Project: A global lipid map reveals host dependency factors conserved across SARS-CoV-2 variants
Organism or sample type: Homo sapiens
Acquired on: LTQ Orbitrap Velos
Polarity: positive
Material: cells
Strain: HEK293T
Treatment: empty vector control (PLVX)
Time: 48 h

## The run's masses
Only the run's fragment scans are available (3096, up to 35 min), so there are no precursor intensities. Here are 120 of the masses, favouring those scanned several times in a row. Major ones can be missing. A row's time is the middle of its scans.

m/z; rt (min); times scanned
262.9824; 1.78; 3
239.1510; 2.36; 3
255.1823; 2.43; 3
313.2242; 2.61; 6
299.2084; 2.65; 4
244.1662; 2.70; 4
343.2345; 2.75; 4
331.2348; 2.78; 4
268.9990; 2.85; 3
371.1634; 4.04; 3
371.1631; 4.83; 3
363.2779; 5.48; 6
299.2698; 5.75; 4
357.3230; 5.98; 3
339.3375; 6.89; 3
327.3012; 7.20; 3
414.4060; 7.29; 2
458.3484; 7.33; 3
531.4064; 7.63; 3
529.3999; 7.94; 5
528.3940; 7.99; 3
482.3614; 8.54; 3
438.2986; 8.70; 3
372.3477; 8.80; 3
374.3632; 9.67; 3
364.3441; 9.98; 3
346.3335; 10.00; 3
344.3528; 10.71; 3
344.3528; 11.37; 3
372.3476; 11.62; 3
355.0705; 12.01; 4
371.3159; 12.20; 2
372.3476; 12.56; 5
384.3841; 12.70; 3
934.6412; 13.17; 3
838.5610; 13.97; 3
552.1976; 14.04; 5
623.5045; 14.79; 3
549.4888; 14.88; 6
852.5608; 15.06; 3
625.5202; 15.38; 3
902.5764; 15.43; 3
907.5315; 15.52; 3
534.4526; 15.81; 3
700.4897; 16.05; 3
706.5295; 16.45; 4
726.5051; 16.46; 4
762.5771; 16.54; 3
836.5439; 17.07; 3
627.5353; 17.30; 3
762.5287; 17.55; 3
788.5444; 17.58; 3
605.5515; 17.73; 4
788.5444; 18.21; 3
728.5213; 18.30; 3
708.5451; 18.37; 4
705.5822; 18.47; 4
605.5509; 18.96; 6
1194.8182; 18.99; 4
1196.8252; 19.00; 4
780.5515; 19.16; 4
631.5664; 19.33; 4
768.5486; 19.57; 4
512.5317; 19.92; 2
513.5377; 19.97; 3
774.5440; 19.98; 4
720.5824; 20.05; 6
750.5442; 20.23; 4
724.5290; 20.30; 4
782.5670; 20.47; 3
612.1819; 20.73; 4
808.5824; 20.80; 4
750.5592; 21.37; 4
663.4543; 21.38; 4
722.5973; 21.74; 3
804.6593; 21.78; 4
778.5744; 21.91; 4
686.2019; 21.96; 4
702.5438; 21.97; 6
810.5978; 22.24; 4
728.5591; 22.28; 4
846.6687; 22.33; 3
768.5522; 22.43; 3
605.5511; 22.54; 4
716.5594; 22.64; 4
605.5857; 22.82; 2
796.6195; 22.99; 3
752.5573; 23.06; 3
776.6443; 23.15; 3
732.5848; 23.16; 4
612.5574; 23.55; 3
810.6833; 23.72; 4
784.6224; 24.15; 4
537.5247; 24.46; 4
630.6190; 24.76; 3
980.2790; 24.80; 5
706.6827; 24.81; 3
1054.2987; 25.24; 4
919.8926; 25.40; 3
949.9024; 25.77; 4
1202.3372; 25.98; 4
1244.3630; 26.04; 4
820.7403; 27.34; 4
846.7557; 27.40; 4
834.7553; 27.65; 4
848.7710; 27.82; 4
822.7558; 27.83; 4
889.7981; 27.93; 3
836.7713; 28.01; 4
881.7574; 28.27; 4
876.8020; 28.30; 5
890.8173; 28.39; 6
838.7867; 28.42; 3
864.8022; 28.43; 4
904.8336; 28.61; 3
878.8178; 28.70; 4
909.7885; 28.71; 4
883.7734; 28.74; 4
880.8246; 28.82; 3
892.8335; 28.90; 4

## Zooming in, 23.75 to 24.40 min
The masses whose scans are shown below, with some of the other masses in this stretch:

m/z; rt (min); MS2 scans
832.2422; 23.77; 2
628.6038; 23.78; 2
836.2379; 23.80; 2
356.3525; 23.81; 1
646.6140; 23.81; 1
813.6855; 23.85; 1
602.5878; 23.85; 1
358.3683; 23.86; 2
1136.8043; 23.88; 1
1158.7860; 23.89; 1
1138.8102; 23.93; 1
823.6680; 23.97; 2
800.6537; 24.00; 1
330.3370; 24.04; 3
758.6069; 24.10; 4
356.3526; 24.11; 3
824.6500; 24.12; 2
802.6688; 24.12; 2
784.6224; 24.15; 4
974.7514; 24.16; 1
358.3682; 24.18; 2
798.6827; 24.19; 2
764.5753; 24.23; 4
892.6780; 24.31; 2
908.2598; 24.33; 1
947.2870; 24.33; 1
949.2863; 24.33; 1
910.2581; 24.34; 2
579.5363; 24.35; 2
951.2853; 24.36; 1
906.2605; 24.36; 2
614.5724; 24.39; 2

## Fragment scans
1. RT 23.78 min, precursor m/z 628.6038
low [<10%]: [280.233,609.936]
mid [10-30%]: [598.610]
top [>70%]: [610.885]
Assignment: Reads as inorganic or metal-containing ion.

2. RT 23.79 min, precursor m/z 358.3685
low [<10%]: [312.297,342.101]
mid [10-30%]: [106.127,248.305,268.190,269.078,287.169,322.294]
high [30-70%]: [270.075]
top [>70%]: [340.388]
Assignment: Ion formula probably C22H48NO2+. Some main peaks are unassigned, so the spectrum may be mixed.

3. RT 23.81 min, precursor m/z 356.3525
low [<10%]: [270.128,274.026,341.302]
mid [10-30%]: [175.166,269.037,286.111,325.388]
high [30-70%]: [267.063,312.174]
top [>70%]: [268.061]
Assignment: Ion formula C22H46NO2+; adduct and structure open. Some main peaks are unassigned, so the spectrum may be mixed.

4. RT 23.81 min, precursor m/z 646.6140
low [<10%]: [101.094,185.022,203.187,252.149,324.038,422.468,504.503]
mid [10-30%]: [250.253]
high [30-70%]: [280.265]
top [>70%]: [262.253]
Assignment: C42H80NO3+; most likely C42H79NO3 as [M+H]+. No structure assigned. This scan alone may not settle the call.
Annotated peaks: 250.253: C17H32N+ | 262.253: C18H32N+ | 280.265: C18H34NO+

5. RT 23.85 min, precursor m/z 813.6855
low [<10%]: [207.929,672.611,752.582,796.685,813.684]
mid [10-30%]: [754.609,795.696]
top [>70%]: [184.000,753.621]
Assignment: Probably SM 42:2;O2, C47H93N2O6P, as [M+H]+. This scan alone may not settle the call.
Annotated peaks: 184.000: C3H7NO6P+ | 754.609: C44H85NO6P+ | 813.684: C47H94N2O6P+ precursor

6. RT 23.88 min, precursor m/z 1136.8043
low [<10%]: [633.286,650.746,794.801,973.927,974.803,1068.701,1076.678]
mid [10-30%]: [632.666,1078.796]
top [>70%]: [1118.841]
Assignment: Ion formula probably C60H114NO18+. This scan alone may not settle the call. Some main peaks are unassigned, so the spectrum may be mixed.

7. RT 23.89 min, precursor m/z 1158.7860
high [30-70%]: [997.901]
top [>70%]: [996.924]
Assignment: Ion formula probably C60H113NNaO18+. This ion alone may not settle the call.

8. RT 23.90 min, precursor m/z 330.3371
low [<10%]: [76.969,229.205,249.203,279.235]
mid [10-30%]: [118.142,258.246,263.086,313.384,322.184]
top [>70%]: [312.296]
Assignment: Ion formula probably C20H44NO2+. Some main peaks are unassigned, so the spectrum may be mixed.

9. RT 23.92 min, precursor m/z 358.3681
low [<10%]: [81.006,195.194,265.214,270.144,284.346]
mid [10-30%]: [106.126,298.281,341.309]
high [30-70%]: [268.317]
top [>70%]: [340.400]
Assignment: Ion formula probably C22H48NO2+. Some main peaks are unassigned, so the spectrum may be mixed.

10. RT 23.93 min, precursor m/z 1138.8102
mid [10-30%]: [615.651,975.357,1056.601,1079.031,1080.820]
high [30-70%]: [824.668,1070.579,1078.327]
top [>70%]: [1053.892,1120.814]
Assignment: Ion formula probably C60H114NO18+. What was isolated is the M+2 isotope of that ion.

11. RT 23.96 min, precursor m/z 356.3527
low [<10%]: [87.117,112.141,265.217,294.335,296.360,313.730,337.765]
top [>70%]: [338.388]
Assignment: Ion formula C22H46NO2+; adduct and structure open. Some main peaks are unassigned, so the spectrum may be mixed.

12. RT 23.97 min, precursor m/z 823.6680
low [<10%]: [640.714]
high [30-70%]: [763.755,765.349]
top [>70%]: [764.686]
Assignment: Ion formula C46H93N2NaO6P+; adduct and structure open. This scan alone may not settle the call. Some main peaks are unassigned, so the spectrum may be mixed.

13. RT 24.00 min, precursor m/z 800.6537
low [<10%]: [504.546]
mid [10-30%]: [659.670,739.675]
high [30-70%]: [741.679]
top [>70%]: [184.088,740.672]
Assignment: A weak lead: PC 38:0, C46H92NO8P, [M+H-H2O]+.
Annotated peaks: 659.670: C45H87O2+

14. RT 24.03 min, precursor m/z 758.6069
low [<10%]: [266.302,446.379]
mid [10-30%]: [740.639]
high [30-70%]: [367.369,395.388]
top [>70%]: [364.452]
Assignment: Ion formula probably C43H85NO7P+. This scan alone may not settle the call. Some main peaks are unassigned, so the spectrum may be mixed.

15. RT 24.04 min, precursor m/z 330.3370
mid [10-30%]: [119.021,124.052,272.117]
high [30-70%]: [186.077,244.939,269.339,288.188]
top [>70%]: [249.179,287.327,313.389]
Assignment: Ion formula probably C20H44NO2+. This scan alone may not settle the call. Some main peaks are unassigned, so the spectrum may be mixed.

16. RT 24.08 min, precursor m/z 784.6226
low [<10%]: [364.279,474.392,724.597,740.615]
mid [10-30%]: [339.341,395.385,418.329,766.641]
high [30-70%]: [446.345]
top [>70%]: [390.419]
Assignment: Ion formula probably C45H87NO7P+.

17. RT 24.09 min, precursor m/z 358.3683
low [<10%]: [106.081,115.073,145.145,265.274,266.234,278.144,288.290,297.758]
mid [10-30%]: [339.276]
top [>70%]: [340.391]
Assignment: Ion formula C22H48NO2+; adduct and structure open.

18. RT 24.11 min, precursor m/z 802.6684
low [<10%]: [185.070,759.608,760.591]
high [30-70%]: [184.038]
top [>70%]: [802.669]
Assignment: Probably PC O-38:1, C46H92NO7P, as [M+H]+. This scan alone may not settle the call.
Annotated peaks: 184.038: C4H11NO5P+ | 802.669: C46H93NO7P+ precursor

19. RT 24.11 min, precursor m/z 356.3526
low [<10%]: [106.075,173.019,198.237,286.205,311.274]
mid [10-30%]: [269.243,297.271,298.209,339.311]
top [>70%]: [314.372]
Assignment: Ion formula C22H46NO2+; adduct and structure open. Some main peaks are unassigned, so the spectrum may be mixed.

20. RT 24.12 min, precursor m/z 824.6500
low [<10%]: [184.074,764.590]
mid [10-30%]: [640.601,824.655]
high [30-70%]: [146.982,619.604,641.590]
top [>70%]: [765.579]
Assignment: Comes out with scan 18, and the two masses fit one molecule, C46H92NO7P, as [M+H]+ there and [M+Na]+ here. That would make the ion C46H92NNaO7P+.
Annotated peaks: 146.982: C2H5NaO4P+ | 619.604: C41H79O3+ | 641.590: C43H77O3+ | 765.579: C43H83NaO7P+ | 824.655: C46H92NNaO7P+ precursor

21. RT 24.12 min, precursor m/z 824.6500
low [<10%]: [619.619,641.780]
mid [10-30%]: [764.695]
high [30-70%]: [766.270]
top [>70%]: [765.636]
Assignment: Elutes with scan 18, and together they fit one molecule, C46H92NO7P, as [M+H]+ there and [M+Na]+ here. Probably PC O-38:1, C46H92NO7P, as [M+Na]+. This ion alone may not settle the call.

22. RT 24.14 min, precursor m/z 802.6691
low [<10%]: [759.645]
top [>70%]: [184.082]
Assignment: Ion formula probably C46H93NO7P+.

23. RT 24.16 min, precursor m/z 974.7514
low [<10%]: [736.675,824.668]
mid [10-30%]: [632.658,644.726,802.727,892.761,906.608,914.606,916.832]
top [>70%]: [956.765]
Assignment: Ion formula probably C54H104NO13+. This scan alone may not settle the call.

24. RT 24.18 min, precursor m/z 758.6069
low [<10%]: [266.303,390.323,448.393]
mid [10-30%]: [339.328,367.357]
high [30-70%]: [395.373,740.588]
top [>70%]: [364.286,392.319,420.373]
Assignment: Ion formula probably C43H85NO7P+.
Annotated peaks: 364.286: C22H38NO3+ | 367.357: C24H47O2+ | 448.393: C25H55NO3P+

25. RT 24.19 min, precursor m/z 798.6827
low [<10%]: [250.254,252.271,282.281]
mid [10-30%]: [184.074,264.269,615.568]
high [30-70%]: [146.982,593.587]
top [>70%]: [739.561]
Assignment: Ion formula probably C47H92NO8+. This scan alone may not settle the call.

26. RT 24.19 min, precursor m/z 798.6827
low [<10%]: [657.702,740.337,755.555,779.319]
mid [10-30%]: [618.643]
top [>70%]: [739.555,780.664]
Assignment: Ion formula probably C47H92NO8+.

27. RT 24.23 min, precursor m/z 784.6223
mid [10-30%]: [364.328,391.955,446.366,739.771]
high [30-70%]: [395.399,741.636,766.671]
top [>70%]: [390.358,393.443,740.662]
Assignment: Ion formula probably C45H87NO7P+. This scan alone may not settle the call. Some main peaks are unassigned, so the spectrum may be mixed.

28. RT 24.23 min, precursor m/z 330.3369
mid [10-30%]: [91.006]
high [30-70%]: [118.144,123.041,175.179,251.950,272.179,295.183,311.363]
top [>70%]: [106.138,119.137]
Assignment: Ion formula C20H44NO2+; adduct and structure open. Some main peaks are unassigned, so the spectrum may be mixed.

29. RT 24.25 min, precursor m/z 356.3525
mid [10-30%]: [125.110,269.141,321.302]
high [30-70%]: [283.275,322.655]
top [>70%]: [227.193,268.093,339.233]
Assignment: Ion formula C22H46NO2+; adduct and structure open. Some main peaks are unassigned, so the spectrum may be mixed.

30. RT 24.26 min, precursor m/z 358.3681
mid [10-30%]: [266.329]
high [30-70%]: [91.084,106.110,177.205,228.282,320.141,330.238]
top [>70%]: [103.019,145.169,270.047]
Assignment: Ion formula probably C22H48NO2+.

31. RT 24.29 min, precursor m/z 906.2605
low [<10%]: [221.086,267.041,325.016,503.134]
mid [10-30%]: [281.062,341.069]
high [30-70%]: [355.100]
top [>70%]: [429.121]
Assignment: Reads as siloxane background ion. This scan alone may not settle the call.

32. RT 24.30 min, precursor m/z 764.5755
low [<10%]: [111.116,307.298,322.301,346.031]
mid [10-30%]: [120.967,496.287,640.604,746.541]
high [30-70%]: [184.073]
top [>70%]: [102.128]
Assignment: Fragments with one fitting formula: 111.116 C8H15+, 102.128 C6H16N+.

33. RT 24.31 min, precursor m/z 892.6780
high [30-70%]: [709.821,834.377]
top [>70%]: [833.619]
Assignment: Ion formula C50H96NNaO8P+; adduct and structure open. This scan alone may not settle the call.

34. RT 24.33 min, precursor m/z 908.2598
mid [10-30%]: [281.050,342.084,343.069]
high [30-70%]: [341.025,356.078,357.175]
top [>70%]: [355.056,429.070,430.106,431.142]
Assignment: Reads as siloxane background ion. This scan alone may not settle the call.

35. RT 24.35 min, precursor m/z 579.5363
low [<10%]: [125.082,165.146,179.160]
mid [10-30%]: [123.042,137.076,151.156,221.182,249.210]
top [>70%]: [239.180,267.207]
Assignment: Ion formula C37H71O4+; adduct and structure open. This scan alone may not settle the call.

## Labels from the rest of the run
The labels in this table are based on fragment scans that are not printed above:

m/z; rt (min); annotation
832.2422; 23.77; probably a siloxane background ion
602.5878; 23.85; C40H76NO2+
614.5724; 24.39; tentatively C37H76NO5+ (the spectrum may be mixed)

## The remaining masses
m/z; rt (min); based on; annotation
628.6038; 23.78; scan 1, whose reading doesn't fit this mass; not assigned
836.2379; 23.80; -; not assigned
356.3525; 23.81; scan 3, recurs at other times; probably C22H46NO2+ (the spectrum may be mixed) (perhaps background, or a peak's tail)
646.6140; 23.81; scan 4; probably C42H79NO3 [M+H]+
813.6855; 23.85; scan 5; likely SM 42:2;O2, C47H93N2O6P [M+H]+
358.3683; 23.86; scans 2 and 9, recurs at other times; tentatively C22H48NO2+ (the spectrum may be mixed) (perhaps background, or a peak's tail)
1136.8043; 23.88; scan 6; tentatively C60H114NO18+ (the spectrum may be mixed)
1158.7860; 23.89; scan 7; tentatively C60H113NNaO18+
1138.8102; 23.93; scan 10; perhaps an isotope peak of C60H114NO18+
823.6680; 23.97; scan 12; probably C46H93N2NaO6P+ (the spectrum may be mixed)
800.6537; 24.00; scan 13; tentatively PC 38:0, C46H92NO8P [M+H-H2O]+
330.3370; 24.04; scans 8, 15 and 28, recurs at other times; tentatively C20H44NO2+ (the spectrum may be mixed) (perhaps background, or a peak's tail)
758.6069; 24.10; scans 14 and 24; tentatively C43H85NO7P+ (the spectrum may be mixed)
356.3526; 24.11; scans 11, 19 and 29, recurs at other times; probably C22H46NO2+ (the spectrum may be mixed) (perhaps background, or a peak's tail)
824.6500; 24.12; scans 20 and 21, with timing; probably [M+Na]+ of the molecule that gives 802.6688 (likely PC O-38:1)
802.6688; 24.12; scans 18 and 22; likely PC O-38:1, C46H92NO7P [M+H]+
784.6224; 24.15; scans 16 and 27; tentatively C45H87NO7P+
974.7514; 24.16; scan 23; tentatively C54H104NO13+
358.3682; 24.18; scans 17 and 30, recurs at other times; probably C22H48NO2+ (perhaps background, or a peak's tail)
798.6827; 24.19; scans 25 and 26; tentatively C47H92NO8+
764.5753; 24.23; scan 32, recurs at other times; not assigned (perhaps background, or a peak's tail)
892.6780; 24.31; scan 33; probably C50H96NNaO8P+
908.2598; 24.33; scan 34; probably a siloxane background ion
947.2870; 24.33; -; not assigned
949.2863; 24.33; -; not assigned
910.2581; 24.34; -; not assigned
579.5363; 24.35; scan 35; probably C37H71O4+
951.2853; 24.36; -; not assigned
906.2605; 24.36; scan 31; probably a siloxane background ion

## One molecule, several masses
- At 24.12 min, 2 masses probably come from one molecule, likely PC O-38:1 (C46H92NO7P): 802.6688 [M+H]+ and 824.6500 [M+Na]+.